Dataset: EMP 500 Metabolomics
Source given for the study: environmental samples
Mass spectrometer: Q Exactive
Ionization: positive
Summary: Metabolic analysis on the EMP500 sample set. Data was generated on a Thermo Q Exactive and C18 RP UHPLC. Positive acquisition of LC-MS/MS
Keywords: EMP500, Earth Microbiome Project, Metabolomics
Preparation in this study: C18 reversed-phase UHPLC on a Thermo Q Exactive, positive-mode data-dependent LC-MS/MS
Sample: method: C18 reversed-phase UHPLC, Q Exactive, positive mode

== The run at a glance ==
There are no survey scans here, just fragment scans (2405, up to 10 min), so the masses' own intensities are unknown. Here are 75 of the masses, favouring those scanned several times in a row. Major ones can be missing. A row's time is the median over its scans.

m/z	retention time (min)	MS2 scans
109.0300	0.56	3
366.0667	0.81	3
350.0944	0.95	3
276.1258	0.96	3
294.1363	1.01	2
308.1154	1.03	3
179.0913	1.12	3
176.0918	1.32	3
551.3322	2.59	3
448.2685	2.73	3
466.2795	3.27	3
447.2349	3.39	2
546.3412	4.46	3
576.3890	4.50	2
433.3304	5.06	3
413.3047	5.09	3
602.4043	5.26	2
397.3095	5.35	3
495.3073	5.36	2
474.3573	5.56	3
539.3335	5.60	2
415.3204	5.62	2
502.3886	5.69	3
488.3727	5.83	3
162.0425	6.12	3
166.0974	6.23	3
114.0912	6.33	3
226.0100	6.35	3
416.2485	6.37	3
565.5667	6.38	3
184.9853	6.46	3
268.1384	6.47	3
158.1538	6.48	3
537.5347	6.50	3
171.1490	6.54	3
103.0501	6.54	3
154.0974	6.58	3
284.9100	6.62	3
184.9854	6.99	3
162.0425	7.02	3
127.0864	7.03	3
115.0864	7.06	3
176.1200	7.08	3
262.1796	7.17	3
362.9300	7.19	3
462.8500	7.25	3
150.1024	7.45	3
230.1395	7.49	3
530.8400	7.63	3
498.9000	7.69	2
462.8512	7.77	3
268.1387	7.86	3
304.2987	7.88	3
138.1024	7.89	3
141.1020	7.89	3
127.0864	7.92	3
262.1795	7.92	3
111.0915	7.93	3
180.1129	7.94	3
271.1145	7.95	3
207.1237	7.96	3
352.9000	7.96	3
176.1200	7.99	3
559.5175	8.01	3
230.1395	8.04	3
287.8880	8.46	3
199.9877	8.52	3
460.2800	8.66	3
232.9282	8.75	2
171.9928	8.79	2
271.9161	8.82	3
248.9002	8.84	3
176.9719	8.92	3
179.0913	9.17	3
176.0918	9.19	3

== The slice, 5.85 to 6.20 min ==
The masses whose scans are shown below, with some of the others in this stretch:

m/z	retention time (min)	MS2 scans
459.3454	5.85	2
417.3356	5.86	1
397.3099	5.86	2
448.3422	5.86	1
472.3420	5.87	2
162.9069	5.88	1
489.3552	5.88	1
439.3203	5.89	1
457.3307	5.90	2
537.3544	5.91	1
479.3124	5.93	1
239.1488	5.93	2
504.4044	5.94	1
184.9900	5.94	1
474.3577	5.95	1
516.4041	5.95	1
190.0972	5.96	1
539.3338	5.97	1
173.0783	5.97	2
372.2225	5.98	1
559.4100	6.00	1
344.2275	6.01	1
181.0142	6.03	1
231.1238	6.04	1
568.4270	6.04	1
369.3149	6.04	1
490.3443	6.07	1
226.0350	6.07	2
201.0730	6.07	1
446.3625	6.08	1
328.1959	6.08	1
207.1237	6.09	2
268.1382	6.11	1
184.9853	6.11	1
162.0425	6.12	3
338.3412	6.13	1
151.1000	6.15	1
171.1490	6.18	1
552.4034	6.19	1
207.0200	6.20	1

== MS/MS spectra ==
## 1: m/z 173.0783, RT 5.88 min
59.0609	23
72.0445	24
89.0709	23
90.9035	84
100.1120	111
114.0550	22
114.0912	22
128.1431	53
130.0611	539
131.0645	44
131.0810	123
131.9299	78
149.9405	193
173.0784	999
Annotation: Best ion formula, uncertain: C6H14NaO4+. This ion alone may not settle the call.

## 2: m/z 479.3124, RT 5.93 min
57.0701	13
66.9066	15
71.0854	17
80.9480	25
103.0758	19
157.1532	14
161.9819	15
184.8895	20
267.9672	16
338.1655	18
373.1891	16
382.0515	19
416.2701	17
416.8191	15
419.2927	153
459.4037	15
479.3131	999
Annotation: Best ion formula, uncertain: C29H44NaO4+. (p = 0.64).
Ranked candidates for C29H44O4 [M+Na]+: CC(=O)OC1CC2C(CCC3=CC(=O)CCC32C)C2CCC(C(C)CCC(=O)C(C)C)C12C, p=0.14 | CC(=O)OC1CC2C(CCC3=CC(=O)CCC32C)C2CCC(C(C)CCC3OC3(C)C)C12C, p=0.09 | CC(=O)OC1CCC2(C)C(=CCC3C2CCC2(C)C3CC(=O)C2C(C)C(=O)CCC(C)C)C1, p=0.04 | something else, p=0.73
Fragment ions: m/z 57.0701 C4H9+ | m/z 71.0854 C5H11+ | m/z 103.0758 C5H11O2+ | m/z 419.2927 C27H40NaO2+ | m/z 479.3131 C29H44NaO4+ (precursor)

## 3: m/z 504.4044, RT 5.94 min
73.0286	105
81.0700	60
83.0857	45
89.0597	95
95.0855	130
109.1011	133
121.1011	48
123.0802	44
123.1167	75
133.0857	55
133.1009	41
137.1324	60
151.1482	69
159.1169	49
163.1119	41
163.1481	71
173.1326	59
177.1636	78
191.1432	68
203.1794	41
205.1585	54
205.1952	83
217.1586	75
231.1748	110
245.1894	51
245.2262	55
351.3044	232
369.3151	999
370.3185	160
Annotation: Likely formula C31H50O4 ([M+NH4]+, ion C31H54NO4+). (p = 0.98).
Fragment ions: m/z 73.0286 C3H5O2+ | m/z 81.0700 C6H9+ | m/z 83.0857 C6H11+ | m/z 95.0855 C7H11+ | m/z 109.1011 C8H13+ | m/z 121.1011 C9H13+ | m/z 123.0802 C8H11O+ | m/z 123.1167 C9H15+ | m/z 133.1009 C10H13+ | m/z 137.1324 C10H17+ | m/z 151.1482 C11H19+ | m/z 159.1169 C12H15+ | m/z 163.1119 C11H15O+ | m/z 163.1481 C12H19+ | m/z 173.1326 C13H17+ | m/z 177.1636 C13H21+ | m/z 191.1432 C13H19O+ | m/z 203.1794 C15H23+ | m/z 205.1585 C14H21O+ | m/z 205.1952 C15H25+ | m/z 217.1586 C15H21O+ | m/z 231.1748 C16H23O+ | m/z 245.1894 C17H25O+ | m/z 245.2262 C18H29+ | m/z 369.3151 C26H41O+

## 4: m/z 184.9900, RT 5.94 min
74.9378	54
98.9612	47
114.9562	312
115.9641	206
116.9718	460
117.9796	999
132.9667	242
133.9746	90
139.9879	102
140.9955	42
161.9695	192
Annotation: Likely inorganic or metal-containing ion. (p = 0.80)

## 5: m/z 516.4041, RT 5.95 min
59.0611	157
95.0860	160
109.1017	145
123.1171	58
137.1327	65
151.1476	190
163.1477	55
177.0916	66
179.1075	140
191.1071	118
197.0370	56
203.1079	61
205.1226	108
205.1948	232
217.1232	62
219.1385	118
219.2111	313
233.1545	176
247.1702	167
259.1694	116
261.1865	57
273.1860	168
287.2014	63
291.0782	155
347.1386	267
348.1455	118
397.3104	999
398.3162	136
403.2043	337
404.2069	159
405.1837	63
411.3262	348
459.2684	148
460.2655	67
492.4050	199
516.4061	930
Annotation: Likely formula C32H50O4 ([M+NH4]+, ion C32H54NO4+). (p = 0.97).
Fragment ions: m/z 95.0860 C7H11+ | m/z 109.1017 C8H13+ | m/z 123.1171 C9H15+ | m/z 137.1327 C10H17+ | m/z 151.1476 C11H19+ | m/z 163.1477 C12H19+ | m/z 177.0916 C11H13O2+ | m/z 179.1075 C11H15O2+ | m/z 191.1071 C12H15O2+ | m/z 205.1226 C13H17O2+ | m/z 205.1948 C15H25+ | m/z 217.1232 C14H17O2+ | m/z 219.1385 C14H19O2+ | m/z 219.2111 C16H27+ | m/z 233.1545 C15H21O2+ | m/z 247.1702 C16H23O2+ | m/z 259.1694 C17H23O2+ | m/z 273.1860 C18H25O2+ | m/z 287.2014 C19H27O2+ | m/z 397.3104 C27H41O2+ | m/z 411.3262 C28H43O2+ | m/z 516.4061 C32H54NO4+ (precursor)

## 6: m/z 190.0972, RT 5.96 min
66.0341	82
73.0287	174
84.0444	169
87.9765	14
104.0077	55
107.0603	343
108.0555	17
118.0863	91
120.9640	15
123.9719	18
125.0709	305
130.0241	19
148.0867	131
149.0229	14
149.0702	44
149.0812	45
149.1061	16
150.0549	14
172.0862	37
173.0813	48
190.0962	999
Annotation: Likely formula C10H11N3O ([M+H]+, ion C10H12N3O+). (p = 0.71).
Ranked candidates for C10H11N3O [M+H]+: Cc1cc(C)n2c(=O)cc(C)nc2n1 (in silico), p=0.12 | something else, p=0.88
Fragment ions: m/z 66.0341 C4H4N+ | m/z 84.0444 C4H6NO+ | m/z 107.0603 C6H7N2+ | m/z 108.0555 C5H6N3+ | m/z 125.0709 C6H9N2O+ | m/z 148.0867 C8H10N3+ | m/z 149.0702 C8H9N2O+ | m/z 172.0862 C10H10N3+ | m/z 190.0962 C10H12N3O+ (precursor)

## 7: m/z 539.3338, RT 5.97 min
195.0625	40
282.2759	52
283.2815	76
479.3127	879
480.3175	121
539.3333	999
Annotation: Tentatively Fusidic acid, CC(=O)OC1CC2(C)C(CC(O)C3C4(C)CCC(O)C(C)C4CCC32C)C1=C(CCC=C(C)C)C(=O)O (C31H48O6, [M+Na]+). (p = 0.69).
Ranked candidates for C31H48O6 [M+Na]+: Fusidic acid, CC(=O)OC1CC2(C)C(CC(O)C3C4(C)CCC(O)C(C)C4CCC32C)C1=C(CCC=C(C)C)C(=O)O, p=0.69 | something else, p=0.31
Fragment ions: m/z 195.0625 C8H12NaO4+ | m/z 479.3127 C29H44NaO4+ | m/z 539.3333 C31H48NaO6+ (precursor)

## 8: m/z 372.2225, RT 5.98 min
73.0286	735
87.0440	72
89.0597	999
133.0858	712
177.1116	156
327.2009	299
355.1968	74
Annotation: Likely formula C15H30O9 ([M+NH4]+, ion C15H34NO9+). (p = 0.99).
Ranked candidates for C15H30O9 [M+NH4]+: O=COCCOCCOCCOCCOCCOCCOCCO (in silico), p=0.22 | O=C(O)CCOCCOCCOCCOCCOCCOCCO, p=0.05 | something else, p=0.73
Fragment ions: m/z 73.0286 C3H5O2+ | m/z 87.0440 C4H7O2+ | m/z 89.0597 C4H9O2+ | m/z 133.0858 C6H13O3+ | m/z 177.1116 C8H17O4+ | m/z 327.2009 C14H31O8+ | m/z 355.1968 C15H31O9+

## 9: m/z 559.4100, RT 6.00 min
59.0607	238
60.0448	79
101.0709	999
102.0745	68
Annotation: Best ion formula, uncertain: C33H55N2O5+. This ion alone may not settle the call. (p = 0.62).
Fragment ions: m/z 59.0607 C2H7N2+ | m/z 60.0448 C2H6NO+ | m/z 101.0709 C4H9N2O+

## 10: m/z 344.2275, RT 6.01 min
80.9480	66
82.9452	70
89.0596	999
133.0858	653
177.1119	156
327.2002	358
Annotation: C14H30O8, seen as [M+NH4]+; assigned to heptaethylene glycol, OCCOCCOCCOCCOCCOCCOCCO. (p = 0.96). Class: Organooxygen compounds.
Ranked candidates for C14H30O8 [M+NH4]+: heptaethylene glycol, OCCOCCOCCOCCOCCOCCOCCO, p=0.96 | something else, p=0.04
Fragment ions: m/z 89.0596 C4H9O2+ (*CCOCCO) | m/z 133.0858 C6H13O3+ (*CCOCCOCCO) | m/z 177.1119 C8H17O4+ (*CCOCCOCCOCCO) | m/z 327.2002 C14H31O8+

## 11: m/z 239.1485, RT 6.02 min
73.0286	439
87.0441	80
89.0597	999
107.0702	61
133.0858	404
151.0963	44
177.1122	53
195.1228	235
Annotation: Likely pentaethylene glycol, OCCOCCOCCOCCOCCO (C10H22O6, [M+H]+). (p = 0.88). Class: Organooxygen compounds.
Ranked candidates for C10H22O6 [M+H]+: pentaethylene glycol, OCCOCCOCCOCCOCCO, p=0.88 | something else, p=0.12
Fragment ions: m/z 73.0286 C3H5O2+ | m/z 87.0441 C4H7O2+ | m/z 89.0597 C4H9O2+ (*CCOCCO) | m/z 107.0702 C4H11O3+ (*OCCOCCO) | m/z 133.0858 C6H13O3+ (*CCOCCOCCO) | m/z 151.0963 C6H15O4+ (*OCCOCCOCCO) | m/z 177.1122 C8H17O4+ (*CCOCCOCCOCCO) | m/z 195.1228 C8H19O5+

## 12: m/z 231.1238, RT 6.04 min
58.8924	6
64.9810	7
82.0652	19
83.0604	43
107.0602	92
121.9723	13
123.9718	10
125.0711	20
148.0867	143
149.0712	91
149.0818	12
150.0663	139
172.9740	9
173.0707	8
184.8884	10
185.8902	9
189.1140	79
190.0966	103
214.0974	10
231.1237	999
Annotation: The ion is C12H15N4O+. (p = 1.00).
Fragment ions: m/z 82.0652 C5H8N+ | m/z 83.0604 C4H7N2+ | m/z 107.0602 C6H7N2+ | m/z 125.0711 C6H9N2O+ | m/z 148.0867 C8H10N3+ | m/z 149.0712 C8H9N2O+ | m/z 149.0818 C7H9N4+ | m/z 150.0663 C7H8N3O+ | m/z 173.0707 C10H9N2O+ | m/z 189.1140 C10H13N4+ | m/z 190.0966 C10H12N3O+ | m/z 214.0974 C12H12N3O+ | m/z 231.1237 C12H15N4O+ (precursor)

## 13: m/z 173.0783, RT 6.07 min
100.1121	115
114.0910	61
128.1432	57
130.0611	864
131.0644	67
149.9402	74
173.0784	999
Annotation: Best ion formula, uncertain: C6H14NaO4+. This ion alone may not settle the call.

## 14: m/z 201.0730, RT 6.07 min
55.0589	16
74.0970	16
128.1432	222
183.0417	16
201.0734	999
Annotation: Best ion formula, uncertain: C7H14NaO5+. This ion alone may not settle the call.

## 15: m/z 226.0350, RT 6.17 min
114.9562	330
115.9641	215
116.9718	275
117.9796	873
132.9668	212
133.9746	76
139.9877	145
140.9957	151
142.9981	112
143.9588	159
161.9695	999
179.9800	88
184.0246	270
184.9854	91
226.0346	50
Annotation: Likely inorganic or metal-containing ion. A better scan would help confirm this. (p = 0.78)

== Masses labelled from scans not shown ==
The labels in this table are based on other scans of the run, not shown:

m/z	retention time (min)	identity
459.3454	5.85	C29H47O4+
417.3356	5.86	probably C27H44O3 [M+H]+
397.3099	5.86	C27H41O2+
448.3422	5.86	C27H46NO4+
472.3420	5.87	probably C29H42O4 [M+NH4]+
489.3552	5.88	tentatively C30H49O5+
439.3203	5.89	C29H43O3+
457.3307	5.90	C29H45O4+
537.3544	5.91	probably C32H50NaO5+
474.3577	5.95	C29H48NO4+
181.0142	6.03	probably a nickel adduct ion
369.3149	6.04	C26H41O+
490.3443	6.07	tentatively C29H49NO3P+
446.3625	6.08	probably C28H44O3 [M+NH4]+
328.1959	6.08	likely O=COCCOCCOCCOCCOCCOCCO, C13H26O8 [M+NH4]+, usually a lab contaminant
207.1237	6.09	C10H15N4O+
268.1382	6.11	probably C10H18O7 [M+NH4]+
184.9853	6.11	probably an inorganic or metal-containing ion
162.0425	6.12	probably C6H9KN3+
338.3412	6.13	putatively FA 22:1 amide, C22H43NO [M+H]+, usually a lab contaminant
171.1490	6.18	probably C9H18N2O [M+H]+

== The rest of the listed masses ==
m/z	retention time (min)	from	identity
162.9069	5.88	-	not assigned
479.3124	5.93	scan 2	tentatively C29H44NaO4+, in a PEG-type series, so probably a contaminant
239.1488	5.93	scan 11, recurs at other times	likely pentaethylene glycol, C10H22O6 [M+H]+, usually a lab contaminant (perhaps background, or a peak's tail)
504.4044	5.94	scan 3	probably C31H50O4 [M+NH4]+
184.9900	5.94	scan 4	probably an inorganic or metal-containing ion
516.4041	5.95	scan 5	probably C32H50O4 [M+NH4]+
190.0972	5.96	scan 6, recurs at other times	probably C10H11N3O [M+H]+ (perhaps background, or a peak's tail)
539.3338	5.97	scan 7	tentatively Fusidic acid, C31H48O6 [M+Na]+
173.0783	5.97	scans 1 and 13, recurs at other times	tentatively C6H14NaO4+ (perhaps background, or a peak's tail)
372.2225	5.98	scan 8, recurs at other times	probably C15H30O9 [M+NH4]+ (perhaps background, or a peak's tail)
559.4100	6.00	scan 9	tentatively C33H55N2O5+
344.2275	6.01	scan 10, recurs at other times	heptaethylene glycol, C14H30O8 [M+NH4]+, usually a lab contaminant (perhaps background, or a peak's tail)
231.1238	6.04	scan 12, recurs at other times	C12H15N4O+ (perhaps background, or a peak's tail)
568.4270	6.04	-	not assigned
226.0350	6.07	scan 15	probably an inorganic or metal-containing ion
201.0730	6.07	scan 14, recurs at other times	tentatively C7H14NaO5+ (perhaps background, or a peak's tail)
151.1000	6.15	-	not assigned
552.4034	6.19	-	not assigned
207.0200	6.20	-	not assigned